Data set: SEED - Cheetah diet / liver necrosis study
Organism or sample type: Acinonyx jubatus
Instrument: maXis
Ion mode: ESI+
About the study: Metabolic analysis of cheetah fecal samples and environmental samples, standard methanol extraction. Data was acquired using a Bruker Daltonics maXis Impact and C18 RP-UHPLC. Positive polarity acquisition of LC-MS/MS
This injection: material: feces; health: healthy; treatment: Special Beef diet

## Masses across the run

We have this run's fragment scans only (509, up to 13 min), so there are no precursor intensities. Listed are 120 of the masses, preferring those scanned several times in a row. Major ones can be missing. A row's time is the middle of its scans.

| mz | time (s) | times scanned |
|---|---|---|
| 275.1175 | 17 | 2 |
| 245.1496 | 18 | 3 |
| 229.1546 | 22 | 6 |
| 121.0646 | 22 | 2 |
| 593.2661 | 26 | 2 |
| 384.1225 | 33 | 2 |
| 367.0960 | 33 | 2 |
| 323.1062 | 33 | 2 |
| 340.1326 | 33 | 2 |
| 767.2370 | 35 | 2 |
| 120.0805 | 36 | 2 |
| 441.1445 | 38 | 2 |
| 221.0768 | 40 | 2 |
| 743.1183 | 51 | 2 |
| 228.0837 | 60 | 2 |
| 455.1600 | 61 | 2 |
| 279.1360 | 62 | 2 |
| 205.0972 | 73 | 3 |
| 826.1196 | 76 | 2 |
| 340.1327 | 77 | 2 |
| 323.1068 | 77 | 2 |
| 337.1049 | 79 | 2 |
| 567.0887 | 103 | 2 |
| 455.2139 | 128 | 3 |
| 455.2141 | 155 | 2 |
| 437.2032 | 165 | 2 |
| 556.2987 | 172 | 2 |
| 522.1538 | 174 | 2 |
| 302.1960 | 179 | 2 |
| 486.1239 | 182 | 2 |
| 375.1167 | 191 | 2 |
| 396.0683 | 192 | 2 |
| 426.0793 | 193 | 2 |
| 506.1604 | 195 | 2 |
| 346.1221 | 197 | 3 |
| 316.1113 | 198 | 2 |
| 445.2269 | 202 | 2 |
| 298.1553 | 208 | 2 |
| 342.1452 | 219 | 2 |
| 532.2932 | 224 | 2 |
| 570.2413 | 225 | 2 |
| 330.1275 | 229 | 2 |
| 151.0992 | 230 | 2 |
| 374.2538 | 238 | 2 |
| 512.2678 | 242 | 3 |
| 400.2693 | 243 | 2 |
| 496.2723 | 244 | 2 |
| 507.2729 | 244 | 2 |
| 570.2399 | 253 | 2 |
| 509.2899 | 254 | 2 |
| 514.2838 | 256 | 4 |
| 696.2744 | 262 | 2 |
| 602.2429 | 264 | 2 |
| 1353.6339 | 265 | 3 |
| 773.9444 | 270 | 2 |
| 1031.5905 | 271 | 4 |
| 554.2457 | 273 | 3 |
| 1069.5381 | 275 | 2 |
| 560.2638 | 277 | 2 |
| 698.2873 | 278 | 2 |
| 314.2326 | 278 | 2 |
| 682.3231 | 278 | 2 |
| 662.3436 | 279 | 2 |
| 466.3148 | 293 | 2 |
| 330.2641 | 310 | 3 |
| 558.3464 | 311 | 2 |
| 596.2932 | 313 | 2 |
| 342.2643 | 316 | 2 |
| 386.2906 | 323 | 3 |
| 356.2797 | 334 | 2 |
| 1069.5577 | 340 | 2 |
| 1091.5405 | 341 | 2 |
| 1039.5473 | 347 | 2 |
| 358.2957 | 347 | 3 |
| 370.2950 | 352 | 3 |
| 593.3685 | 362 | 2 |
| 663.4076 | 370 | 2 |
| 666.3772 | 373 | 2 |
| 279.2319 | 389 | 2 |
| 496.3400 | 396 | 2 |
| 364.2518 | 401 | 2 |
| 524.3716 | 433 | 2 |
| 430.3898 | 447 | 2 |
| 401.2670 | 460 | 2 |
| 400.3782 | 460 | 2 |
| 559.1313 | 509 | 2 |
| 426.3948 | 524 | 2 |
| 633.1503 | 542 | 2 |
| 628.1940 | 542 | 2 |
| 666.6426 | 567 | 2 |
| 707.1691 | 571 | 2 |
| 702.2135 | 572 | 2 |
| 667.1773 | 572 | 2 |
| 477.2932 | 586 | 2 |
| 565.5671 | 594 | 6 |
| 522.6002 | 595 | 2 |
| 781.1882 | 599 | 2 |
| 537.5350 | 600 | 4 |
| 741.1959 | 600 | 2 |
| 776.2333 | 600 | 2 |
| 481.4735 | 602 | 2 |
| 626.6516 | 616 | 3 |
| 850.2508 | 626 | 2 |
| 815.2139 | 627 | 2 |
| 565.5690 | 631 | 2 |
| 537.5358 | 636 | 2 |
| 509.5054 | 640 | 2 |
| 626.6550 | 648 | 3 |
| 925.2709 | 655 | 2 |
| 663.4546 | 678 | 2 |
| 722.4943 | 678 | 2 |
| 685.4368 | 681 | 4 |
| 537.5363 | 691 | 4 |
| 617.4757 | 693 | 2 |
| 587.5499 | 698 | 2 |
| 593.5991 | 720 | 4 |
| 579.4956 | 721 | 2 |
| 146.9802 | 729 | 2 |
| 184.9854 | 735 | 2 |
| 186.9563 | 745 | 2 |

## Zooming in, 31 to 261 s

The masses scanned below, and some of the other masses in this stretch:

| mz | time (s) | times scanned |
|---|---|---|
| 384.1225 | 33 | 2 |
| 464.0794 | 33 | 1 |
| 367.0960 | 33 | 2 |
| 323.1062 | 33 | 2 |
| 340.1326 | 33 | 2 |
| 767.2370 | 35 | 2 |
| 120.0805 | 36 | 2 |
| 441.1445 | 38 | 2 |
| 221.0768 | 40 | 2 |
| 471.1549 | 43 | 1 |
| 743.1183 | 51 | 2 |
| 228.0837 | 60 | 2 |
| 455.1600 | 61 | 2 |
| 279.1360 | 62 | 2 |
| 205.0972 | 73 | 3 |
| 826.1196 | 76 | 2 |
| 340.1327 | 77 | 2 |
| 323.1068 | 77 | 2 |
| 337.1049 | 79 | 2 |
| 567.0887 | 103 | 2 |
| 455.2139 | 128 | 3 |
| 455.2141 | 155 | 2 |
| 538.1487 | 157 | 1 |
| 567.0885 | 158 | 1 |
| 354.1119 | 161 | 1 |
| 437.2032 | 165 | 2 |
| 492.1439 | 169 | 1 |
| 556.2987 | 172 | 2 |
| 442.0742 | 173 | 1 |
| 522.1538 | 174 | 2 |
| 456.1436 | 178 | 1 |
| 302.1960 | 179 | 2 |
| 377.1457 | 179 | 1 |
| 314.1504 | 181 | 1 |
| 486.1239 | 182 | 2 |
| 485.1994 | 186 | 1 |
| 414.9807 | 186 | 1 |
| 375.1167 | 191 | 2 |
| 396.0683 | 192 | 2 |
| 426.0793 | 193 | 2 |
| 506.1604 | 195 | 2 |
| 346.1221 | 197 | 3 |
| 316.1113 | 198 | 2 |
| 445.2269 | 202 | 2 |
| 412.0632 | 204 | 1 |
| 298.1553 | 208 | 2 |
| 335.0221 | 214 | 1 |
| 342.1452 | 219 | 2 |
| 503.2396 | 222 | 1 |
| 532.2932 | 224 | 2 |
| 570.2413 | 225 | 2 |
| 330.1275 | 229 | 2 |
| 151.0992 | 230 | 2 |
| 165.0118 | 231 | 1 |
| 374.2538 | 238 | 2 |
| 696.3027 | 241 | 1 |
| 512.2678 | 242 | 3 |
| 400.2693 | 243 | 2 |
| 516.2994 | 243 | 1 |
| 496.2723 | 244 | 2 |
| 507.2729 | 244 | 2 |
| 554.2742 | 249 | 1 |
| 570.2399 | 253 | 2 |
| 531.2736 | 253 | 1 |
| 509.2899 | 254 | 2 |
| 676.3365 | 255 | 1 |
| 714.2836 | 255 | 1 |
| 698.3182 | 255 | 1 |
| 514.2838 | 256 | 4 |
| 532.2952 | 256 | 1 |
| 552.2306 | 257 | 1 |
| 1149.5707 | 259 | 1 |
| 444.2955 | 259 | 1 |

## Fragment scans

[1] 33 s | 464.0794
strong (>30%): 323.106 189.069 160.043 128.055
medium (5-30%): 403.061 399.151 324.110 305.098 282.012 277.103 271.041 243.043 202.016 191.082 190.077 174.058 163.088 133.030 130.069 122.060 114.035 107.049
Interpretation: Fragments with one fitting formula: 122.060 C7H8NO+.

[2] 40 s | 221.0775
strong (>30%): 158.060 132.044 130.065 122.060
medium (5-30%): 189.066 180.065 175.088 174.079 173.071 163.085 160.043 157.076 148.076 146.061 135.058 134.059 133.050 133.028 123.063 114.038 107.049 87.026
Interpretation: Fragments with one fitting formula: 107.049 C7H7O+.

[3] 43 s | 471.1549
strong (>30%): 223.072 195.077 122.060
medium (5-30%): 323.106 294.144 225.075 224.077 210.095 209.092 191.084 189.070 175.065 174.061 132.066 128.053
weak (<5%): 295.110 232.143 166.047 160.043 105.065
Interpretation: Likely formula C19H26N4O8S ([M+H]+, ion C19H27N4O8S+). This scan alone may not settle the call.
Peak assignments:
- 105.065: C3H9N2O2+
- 122.060: C7H8NO+
- 128.053: C6H10NS+
- 132.066: C5H10NO3+
- 160.043: C6H10NO2S+
- 191.084: C7H15N2O2S+
- 209.092: C10H13N2O3+
- 223.072: C10H11N2O4+
- 294.144: C14H20N3O4+ (loss of C5H7NO4S)
- 295.110: C14H19N2O3S+ (loss of C5H8N2O5)
- 323.106: C15H19N2O4S+ (loss of C4H8N2O4)

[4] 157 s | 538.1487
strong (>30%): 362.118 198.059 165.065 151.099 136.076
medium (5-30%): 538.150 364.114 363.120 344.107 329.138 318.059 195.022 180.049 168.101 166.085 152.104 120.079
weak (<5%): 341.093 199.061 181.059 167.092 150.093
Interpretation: Ion formula probably C23H28N3O10S+.
Peak assignments:
- 136.076: C8H10NO+
- 151.099: C9H13NO+•
- 165.065: C8H9N2O2+
- 167.092: C6H15O5+
- 168.101: C9H14NO2+
- 198.059: C9H12NO2S+
- 318.059: C7H16N3O9S+
- 341.093: C21H13N2O3+
- 344.107: C17H18N3O3S+ (loss of C6H10O7)
- 364.114: C16H18N3O7+ (loss of C7H10O3S)
- 538.150: precursor

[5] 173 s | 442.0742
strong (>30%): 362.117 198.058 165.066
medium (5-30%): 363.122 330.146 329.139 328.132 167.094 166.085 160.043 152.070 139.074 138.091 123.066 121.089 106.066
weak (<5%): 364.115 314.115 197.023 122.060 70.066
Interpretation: Tentative formulas, best first: C17H20N3O7S2+, score 0.36. Neutral losses: SO3 to 362.117. Fragments with one fitting formula: 138.091 C8H12NO+, 123.066 C5H7N4+, 106.066 C7H8N+.

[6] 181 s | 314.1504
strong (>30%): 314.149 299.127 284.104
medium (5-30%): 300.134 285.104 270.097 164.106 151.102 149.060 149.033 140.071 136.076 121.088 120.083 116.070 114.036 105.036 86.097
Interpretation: Fragments with one fitting formula: 140.071 C7H10NO2+, 136.076 C8H10NO+, 116.070 C5H10NO2+, 86.097 C5H12N+.

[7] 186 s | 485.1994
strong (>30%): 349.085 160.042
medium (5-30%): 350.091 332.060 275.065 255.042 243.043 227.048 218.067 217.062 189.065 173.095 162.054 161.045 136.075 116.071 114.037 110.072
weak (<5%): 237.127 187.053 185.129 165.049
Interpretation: Ion formula probably C21H34NaO11+. This scan alone may not settle the call. Some main peaks are unassigned, so the spectrum may be mixed.

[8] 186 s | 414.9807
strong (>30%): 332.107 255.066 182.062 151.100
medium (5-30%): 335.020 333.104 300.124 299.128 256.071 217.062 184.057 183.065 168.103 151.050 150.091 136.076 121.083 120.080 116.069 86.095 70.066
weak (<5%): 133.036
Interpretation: Fragments with one fitting formula: 136.076 C8H10NO+, 70.066 C4H8N+. Commonly read as 136.076 (tyrosine immonium), though other structures fit.

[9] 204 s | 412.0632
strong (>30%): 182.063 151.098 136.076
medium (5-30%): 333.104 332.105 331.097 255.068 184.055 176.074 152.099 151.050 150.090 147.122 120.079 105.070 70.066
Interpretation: Likely formula C16H17N3O6S2 ([M+H]+, ion C16H18N3O6S2+).
Peak assignments:
- 105.070: C8H9+
- 136.076: C8H10NO+
- 151.050: C7H7N2O2+
- 151.098: C9H13NO+•
- 182.063: C9H12NOS+
- 255.068: C12H15O4S+ (loss of C4H3N3O2S)
- 331.097: C16H17N3O3S+•
- 332.105: C16H18N3O3S+ (loss of SO3)

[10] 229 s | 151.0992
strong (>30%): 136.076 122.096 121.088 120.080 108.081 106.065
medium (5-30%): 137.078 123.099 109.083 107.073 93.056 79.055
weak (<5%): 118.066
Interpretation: Neutral losses: CH2O to 121.088. Fragments with one fitting formula: 136.076 C8H10NO+, 122.096 C8H12N+, 120.080 C8H10N+, 108.081 C7H10N+, 106.065 C7H8N+, 79.055 C6H7+. Commonly read as 136.076 (tyrosine immonium), 120.080 (phenylalanine immonium), though other structures fit.

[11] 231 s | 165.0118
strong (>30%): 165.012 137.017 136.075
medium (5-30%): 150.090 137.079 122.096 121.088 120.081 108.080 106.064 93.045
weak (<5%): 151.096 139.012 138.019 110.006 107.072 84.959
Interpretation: Neutral losses: CO to 137.017. Fragments with one fitting formula: 93.045 C5H5N2+.

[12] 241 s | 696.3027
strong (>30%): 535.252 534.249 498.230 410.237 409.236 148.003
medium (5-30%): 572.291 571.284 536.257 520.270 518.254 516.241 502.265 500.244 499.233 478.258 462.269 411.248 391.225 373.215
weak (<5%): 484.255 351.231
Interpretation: Ion formula probably C32H51NNaO12S+.
Structure candidates for C32H51NO12S [M+Na]+, most likely first:
- CC(CCC(=O)NCCS(=O)(=O)O)C1CCC2C3C(O)CC4=CC(=O)CCC4(C)C3CC(OC3OC(CO)C(O)C(O)C3O)C12C (in silico), p=0.12
- CC(CCC(=O)NCCS(=O)(=O)O)C1CCC2C3C(OC4OC(CO)C(O)C(O)C4O)CC4=CC(=O)CCC4(C)C3CC(O)C12C (in silico), p=0.03
- other, p=0.85
Peak assignments:
- 391.225: C24H32NaO3+
- 462.269: C22H40NO9+
- 502.265: C24H40NO10+ (loss of C8H11NaO2S)
- 516.241: C22H39NNaO11+ (loss of C10H12OS)
- 518.254: C26H41NNaO6S+ (loss of C6H10O6)
- 520.270: C26H43NNaO6S+ (loss of C6H8O6)
- 534.249: C26H41NNaO7S+ (loss of C6H10O5)

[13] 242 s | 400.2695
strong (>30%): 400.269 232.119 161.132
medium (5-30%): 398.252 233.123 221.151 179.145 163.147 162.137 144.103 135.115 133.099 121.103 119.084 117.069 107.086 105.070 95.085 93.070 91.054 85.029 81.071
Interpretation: A weak lead: CAR 14:2;O2, C21H37NO6, [M+H]+.
Peak assignments:
- 85.029: C4H5O2+
- 91.054: C7H7+
- 93.070: C7H9+
- 95.085: C7H11+
- 105.070: C8H9+
- 107.086: C8H11+
- 117.069: C9H9+
- 161.132: C12H17+
- 163.147: C12H19+
- 232.119: C10H18NO5+ (loss of C11H20O)
- 400.269: precursor

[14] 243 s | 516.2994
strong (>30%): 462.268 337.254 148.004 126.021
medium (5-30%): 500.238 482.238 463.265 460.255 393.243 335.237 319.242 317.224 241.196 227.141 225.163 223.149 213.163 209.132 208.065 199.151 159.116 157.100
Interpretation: Composition C26H46NO7S+; not identified further.

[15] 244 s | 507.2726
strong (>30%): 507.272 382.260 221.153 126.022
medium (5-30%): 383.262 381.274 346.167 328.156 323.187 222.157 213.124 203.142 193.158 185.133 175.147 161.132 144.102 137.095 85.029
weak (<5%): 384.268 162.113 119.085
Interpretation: Ion formula probably C23H43N2O8S+.
Peak assignments:
- 85.029: C4H5O2+
- 119.085: C9H11+
- 126.022: C2H8NO3S+
- 144.102: C7H14NO2+
- 161.132: C12H17+
- 185.133: C14H17+
- 193.158: C13H21O+
- 203.142: C14H19O+
- 213.124: C10H17N2O3+
- 221.153: C14H21O2+
- 381.274: C21H37N2O4+ (loss of C2H6O4S)
- 382.260: C21H36NO5+ (loss of C2H7NO3S)
- 507.272: precursor

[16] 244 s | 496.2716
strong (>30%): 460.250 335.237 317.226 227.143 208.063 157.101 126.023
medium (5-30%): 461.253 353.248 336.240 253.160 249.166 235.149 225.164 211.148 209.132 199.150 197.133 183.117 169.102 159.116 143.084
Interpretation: [M+H-H2O]+ of C26H43NO7S; a weak lead is 7-oxo-taurodeoxycholate, CC(CCC(=O)NCCS(=O)(=O)O)C1CCC2C3C(=O)CC4CC(O)CCC4(C)C3CC(O)C12C or something close to it. Class: Steroids and steroid derivatives.
Structure candidates, most likely first:
- 7-oxo-taurodeoxycholate, CC(CCC(=O)NCCS(=O)(=O)O)C1CCC2C3C(=O)CC4CC(O)CCC4(C)C3CC(O)C12C as [M+H-H2O]+, p=0.28
- CC(CCC(=O)NCCS(=O)(=O)O)C1CCC2C3=CCC4CC(O)CCC4(C)C3CC(=O)C21C as [M+H]+ (in silico), p=0.09
- other, p=0.63
Peak assignments:
- 126.023: C2H8NO3S+
- 157.101: C12H13+
- 159.116: C12H15+
- 183.117: C14H15+
- 197.133: C15H17+
- 208.063: C7H14NO4S+
- 209.132: C16H17+
- 211.148: C16H19+
- 225.164: C17H21+
- 227.143: C16H19O+
- 235.149: C18H19+
- 253.160: C18H21O+
- 317.226: C24H29+
- 335.237: C24H31O+
- 353.248: C24H33O2+
- 460.250: C26H38NO4S+ (loss of 2 H2O)

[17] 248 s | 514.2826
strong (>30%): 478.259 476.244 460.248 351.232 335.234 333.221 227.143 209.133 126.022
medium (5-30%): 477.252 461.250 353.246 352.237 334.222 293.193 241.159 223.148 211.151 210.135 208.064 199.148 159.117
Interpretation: Ion formula probably C26H44NO7S+. Class: Steroids and steroid derivatives.
Structure candidates for C26H43NO7S [M+H]+, most likely first:
- 7-oxo-taurodeoxycholate, CC(CCC(=O)NCCS(=O)(=O)O)C1CCC2C3C(=O)CC4CC(O)CCC4(C)C3CC(O)C12C, p=0.25
- other, p=0.75
Peak assignments:
- 126.022: C2H8NO3S+
- 159.117: C12H15+
- 199.148: C15H19+
- 208.064: C7H14NO4S+
- 209.133: C16H17+
- 211.151: C13H23S+
- 223.148: C17H19+
- 227.143: C16H19O+
- 241.159: C17H21O+
- 293.193: C18H29OS+
- 333.221: C24H29O+
- 351.232: C24H31O2+
- 353.246: C24H33O2+
- 460.248: C23H40O7S+•
- 477.252: C26H39NO5S+•

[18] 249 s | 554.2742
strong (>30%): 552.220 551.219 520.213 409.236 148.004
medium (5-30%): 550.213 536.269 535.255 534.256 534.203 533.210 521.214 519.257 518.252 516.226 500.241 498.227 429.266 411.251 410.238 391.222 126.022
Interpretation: Likely formula C26H45NO8S ([M+Na]+, ion C26H45NNaO8S+). Some main peaks are unassigned, so the spectrum may be mixed.

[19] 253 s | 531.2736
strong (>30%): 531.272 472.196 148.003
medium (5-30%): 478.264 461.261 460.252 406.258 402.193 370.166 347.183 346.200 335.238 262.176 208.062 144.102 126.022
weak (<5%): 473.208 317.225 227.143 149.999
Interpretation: Likely formula C23H44N2O8S ([M+Na]+, ion C23H44N2NaO8S+).
Structure candidates for C23H44N2O8S [M+Na]+, most likely first:
- C[N+](C)(C)CC(CC(=O)[O-])OC(=O)CCCCCCCCCCCCC(=O)NCCS(=O)(=O)O (in silico), p=0.20
- other, p=0.80
Peak assignments:
- 126.022: C2H8NO3S+
- 144.102: C7H14NO2+
- 227.143: C16H19O+
- 317.225: C16H33N2O2S+
- 335.238: C19H36NaOS+ (loss of C4H8N2O7)
- 346.200: C20H28NO4+
- 370.166: C16H29NNaO5S+ (loss of C7H15NO3)
- 472.196: C20H35NNaO8S+ (loss of C3H9N)
- 531.272: precursor

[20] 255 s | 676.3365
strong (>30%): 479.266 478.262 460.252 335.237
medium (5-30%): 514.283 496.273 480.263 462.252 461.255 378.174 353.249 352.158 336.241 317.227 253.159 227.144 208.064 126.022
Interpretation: Likely formula C32H53NO12S ([M+H]+, ion C32H54NO12S+). Class: Steroids and steroid derivatives.
Peak assignments:
- 126.022: C2H8NO3S+
- 208.064: C7H14NO4S+
- 227.144: C16H19O+
- 253.159: C18H21O+
- 317.227: C24H29+
- 335.237: C24H31O+
- 352.158: C18H26NO4S+
- 353.249: C24H33O2+
- 460.252: C22H38NO9+
- 478.262: C26H40NO5S+ (loss of C6H14O7)
- 480.263: C22H42NO8S+ (loss of C10H12O4)
- 496.273: C26H42NO6S+ (loss of C6H12O6)
- 514.283: C26H44NO7S+ (loss of C6H10O5)

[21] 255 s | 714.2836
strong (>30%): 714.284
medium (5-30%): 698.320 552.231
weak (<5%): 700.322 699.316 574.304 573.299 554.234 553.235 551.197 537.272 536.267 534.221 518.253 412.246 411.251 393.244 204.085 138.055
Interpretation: Neutral losses: C6H10O5 to 552.231, C6H12O6 to 534.221. Fragments with one fitting formula: 138.055 C7H8NO2+.

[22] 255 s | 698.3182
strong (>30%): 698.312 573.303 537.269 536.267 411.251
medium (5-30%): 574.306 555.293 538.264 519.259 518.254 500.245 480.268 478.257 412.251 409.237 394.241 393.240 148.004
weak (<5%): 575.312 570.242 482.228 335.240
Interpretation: Appears at about the same time as scan 20, and together they fit one molecule, C32H53NO12S, as [M+H]+ there and [M+Na]+ here. Without that clue: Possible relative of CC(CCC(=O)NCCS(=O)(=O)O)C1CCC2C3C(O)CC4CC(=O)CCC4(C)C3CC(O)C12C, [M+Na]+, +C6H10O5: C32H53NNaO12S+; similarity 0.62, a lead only. Neutral losses: C6H10O5 to 536.267, C6H12O6 to 518.254.

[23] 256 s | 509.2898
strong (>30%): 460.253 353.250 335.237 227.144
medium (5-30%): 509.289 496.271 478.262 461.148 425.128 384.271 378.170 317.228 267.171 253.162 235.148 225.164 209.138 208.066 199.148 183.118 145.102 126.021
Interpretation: Appears at about the same time as scan 19, and together they fit one molecule, C23H44N2O8S, as [M+Na]+ there and [M+H]+ here. The ion is then C23H45N2O8S+.
Structure candidates for C23H44N2O8S [M+H]+, most likely first:
- C[N+](C)(C)CC(CC(=O)[O-])OC(=O)CCCCCCCCCCCCC(=O)NCCS(=O)(=O)O (in silico), p=0.18
- other, p=0.82
Peak assignments:
- 126.021: C2H8NO3S+
- 183.118: C14H15+
- 199.148: C15H19+
- 208.066: C10H12N2OS+•
- 209.138: C9H21O5+
- 225.164: C17H21+
- 227.144: C16H19O+
- 253.162: C15H25OS+
- 335.237: C16H35N2O3S+ (loss of C7H10O5)
- 353.250: C21H37O2S+ (loss of C2H8N2O6)
- 509.289: precursor

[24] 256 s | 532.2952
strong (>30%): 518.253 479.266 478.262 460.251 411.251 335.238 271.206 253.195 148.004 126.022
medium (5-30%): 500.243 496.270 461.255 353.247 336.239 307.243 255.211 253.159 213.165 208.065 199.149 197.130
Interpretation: Ion formula probably C26H46NO8S+.
Peak assignments:
- 126.022: C2H8NO3S+
- 199.149: C15H19+
- 253.159: C18H21O+
- 253.195: C19H25+
- 255.211: C19H27+
- 271.206: C19H27O+
- 307.243: C23H31+
- 335.238: C24H31O+
- 353.247: C24H33O2+
- 460.251: C26H38NO4S+
- 478.262: C26H40NO5S+ (loss of 3 H2O)
- 500.243: C25H40O8S+•

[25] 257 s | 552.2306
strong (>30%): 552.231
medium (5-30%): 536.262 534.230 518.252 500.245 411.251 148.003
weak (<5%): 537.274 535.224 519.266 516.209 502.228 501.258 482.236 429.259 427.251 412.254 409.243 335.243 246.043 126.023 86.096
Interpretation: Neutral losses: 2 H2O to 516.209. Fragments with one fitting formula: 86.096 C5H12N+.

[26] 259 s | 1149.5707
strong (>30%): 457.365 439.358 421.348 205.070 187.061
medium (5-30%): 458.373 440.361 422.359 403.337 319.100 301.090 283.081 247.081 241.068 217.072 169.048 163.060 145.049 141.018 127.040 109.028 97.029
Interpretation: [M+H]+ of C55H88O25; a weak lead is CC(=O)OC1C(OC2OC(C)C(O)C(O)C2O)C(C)(C)CC2C3=CCC4C5(C)CCC(OC6OC(C(=O)O)C(O)C(OC7OC(CO)C(O)C7O)C6OC6OC(CO)C(O)C(O)C6O)C(C)(C)C5CCC4(C)C3(C)CC(O)C21CO or something close to it.
Peak assignments:
- 97.029: C5H5O2+
- 109.028: C6H5O2+
- 141.018: C6H5O4+
- 145.049: C6H9O4+
- 163.060: C6H11O5+
- 187.061: C8H11O5+
- 205.070: C8H13O6+
- 247.081: C10H15O7+
- 283.081: C13H15O7+
- 403.337: C30H43+
- 421.348: C30H45O+
- 439.358: C30H47O2+

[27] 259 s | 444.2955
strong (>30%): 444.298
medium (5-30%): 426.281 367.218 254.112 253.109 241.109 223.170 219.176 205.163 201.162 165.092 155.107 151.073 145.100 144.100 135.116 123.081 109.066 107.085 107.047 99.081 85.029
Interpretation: Fragments with one fitting formula: 155.107 C9H15O2+, 107.085 C8H11+, 99.081 C6H11O+.

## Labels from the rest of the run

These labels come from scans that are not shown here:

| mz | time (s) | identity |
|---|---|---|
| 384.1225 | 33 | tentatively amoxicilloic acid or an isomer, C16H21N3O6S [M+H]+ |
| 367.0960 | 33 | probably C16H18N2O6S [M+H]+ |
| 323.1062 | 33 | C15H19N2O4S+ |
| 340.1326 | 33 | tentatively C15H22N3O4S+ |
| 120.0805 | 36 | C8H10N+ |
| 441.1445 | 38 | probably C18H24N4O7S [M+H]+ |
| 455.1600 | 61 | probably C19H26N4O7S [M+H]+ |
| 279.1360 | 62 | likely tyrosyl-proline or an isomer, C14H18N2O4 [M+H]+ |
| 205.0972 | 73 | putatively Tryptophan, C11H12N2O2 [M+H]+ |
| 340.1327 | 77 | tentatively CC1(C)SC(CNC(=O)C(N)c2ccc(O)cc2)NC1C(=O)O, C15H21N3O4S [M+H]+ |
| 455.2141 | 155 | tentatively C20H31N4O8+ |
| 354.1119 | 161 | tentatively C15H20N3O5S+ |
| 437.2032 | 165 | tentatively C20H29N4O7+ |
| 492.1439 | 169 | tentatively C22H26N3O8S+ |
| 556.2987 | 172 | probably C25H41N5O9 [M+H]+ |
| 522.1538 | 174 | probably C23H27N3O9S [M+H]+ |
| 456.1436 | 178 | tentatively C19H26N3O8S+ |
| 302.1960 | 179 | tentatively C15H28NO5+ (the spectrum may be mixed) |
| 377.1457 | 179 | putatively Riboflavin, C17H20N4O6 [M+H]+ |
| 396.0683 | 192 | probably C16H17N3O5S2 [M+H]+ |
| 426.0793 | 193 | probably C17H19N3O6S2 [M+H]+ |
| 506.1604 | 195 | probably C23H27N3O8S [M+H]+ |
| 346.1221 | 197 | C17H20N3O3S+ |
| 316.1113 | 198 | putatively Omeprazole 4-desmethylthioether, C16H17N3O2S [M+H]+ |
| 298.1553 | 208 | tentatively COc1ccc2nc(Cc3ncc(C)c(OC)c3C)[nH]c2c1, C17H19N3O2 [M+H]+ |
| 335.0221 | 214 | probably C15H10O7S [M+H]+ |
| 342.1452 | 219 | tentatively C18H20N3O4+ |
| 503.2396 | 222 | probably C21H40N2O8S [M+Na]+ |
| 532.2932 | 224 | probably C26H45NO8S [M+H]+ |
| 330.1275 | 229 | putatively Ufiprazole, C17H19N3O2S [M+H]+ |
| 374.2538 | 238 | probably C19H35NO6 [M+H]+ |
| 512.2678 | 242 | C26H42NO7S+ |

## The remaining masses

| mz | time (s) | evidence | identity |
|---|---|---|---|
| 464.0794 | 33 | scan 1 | not assigned |
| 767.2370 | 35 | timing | probably [2M+H]+ of the molecule that gives 384.1225 (tentatively amoxicilloic acid or an isomer) |
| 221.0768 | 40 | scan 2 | not assigned |
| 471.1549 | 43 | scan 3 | probably C19H26N4O8S [M+H]+ |
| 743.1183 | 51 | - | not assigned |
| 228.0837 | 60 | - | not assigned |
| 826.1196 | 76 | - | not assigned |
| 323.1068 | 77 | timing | probably [M+H-NH3]+ of the molecule that gives 340.1327 (tentatively CC1(C)SC(CNC(=O)C(N)c2ccc(O)cc2)NC1C(=O)O) |
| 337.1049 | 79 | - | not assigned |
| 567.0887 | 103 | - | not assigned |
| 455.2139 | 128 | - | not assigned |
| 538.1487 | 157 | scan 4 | tentatively C23H28N3O10S+ |
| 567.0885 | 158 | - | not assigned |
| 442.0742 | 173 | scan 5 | not assigned |
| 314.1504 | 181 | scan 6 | not assigned |
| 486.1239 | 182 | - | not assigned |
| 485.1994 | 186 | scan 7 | tentatively C21H34NaO11+ (the spectrum may be mixed) |
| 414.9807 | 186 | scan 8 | not assigned |
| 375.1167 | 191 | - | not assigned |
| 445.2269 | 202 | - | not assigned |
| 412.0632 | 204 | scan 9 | probably C16H17N3O6S2 [M+H]+ |
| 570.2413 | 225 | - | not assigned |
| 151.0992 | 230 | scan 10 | not assigned |
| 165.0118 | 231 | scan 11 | not assigned |
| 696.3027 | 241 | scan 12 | tentatively C32H51NNaO12S+ |
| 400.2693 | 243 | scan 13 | tentatively CAR 14:2;O2, C21H37NO6 [M+H]+ |
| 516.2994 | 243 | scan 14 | probably C26H46NO7S+ |
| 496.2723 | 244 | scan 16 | tentatively 7-oxo-taurodeoxycholate or an isomer, C26H43NO7S [M+H-H2O]+ |
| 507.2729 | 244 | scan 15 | tentatively C23H43N2O8S+ |
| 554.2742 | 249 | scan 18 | probably C26H45NO8S [M+Na]+ (the spectrum may be mixed) |
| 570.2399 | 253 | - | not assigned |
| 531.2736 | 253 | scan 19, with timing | probably [M+Na]+ of the molecule that gives 509.2899 (C23H44N2O8S) |
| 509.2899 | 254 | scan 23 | probably C23H44N2O8S [M+H]+ |
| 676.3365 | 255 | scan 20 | probably C32H53NO12S [M+H]+ |
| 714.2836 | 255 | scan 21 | not assigned |
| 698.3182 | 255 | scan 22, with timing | probably [M+Na]+ of the molecule that gives 676.3365 (C32H53NO12S) |
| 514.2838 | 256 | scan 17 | tentatively C26H44NO7S+ |
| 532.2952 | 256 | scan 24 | tentatively C26H46NO8S+ |
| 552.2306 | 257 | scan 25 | not assigned |
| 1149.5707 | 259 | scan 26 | tentatively CC(=O)OC1C(OC2OC(C)C(O)C(O)C2O)C(C)(C)CC2C3=CCC4C5(C)CCC(OC6OC(C(=O)O)C(O)C(OC7OC(CO)C(O)C7O)C6OC6OC(CO)C(O)C(O)C6O)C(C)(C)C5CCC4(C)C3(C)CC(O)C21CO or an isomer, C55H88O25 [M+H]+ |
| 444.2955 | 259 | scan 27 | not assigned |

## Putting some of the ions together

- At 33 s, 2 masses probably come from one molecule, tentatively amoxicilloic acid or an isomer (C16H21N3O6S): 384.1225 [M+H]+ and 767.2370 [2M+H]+.
- At 77 s, 2 masses probably come from one molecule, tentatively CC1(C)SC(CNC(=O)C(N)c2ccc(O)cc2)NC1C(=O)O (C15H21N3O4S): 340.1327 [M+H]+ and 323.1068 [M+H-NH3]+.
- At 254 s, 2 masses probably come from one molecule, C23H44N2O8S: 509.2899 [M+H]+ and 531.2736 [M+Na]+.
- At 255 s, 2 masses probably come from one molecule, C32H53NO12S: 676.3365 [M+H]+ and 698.3182 [M+Na]+.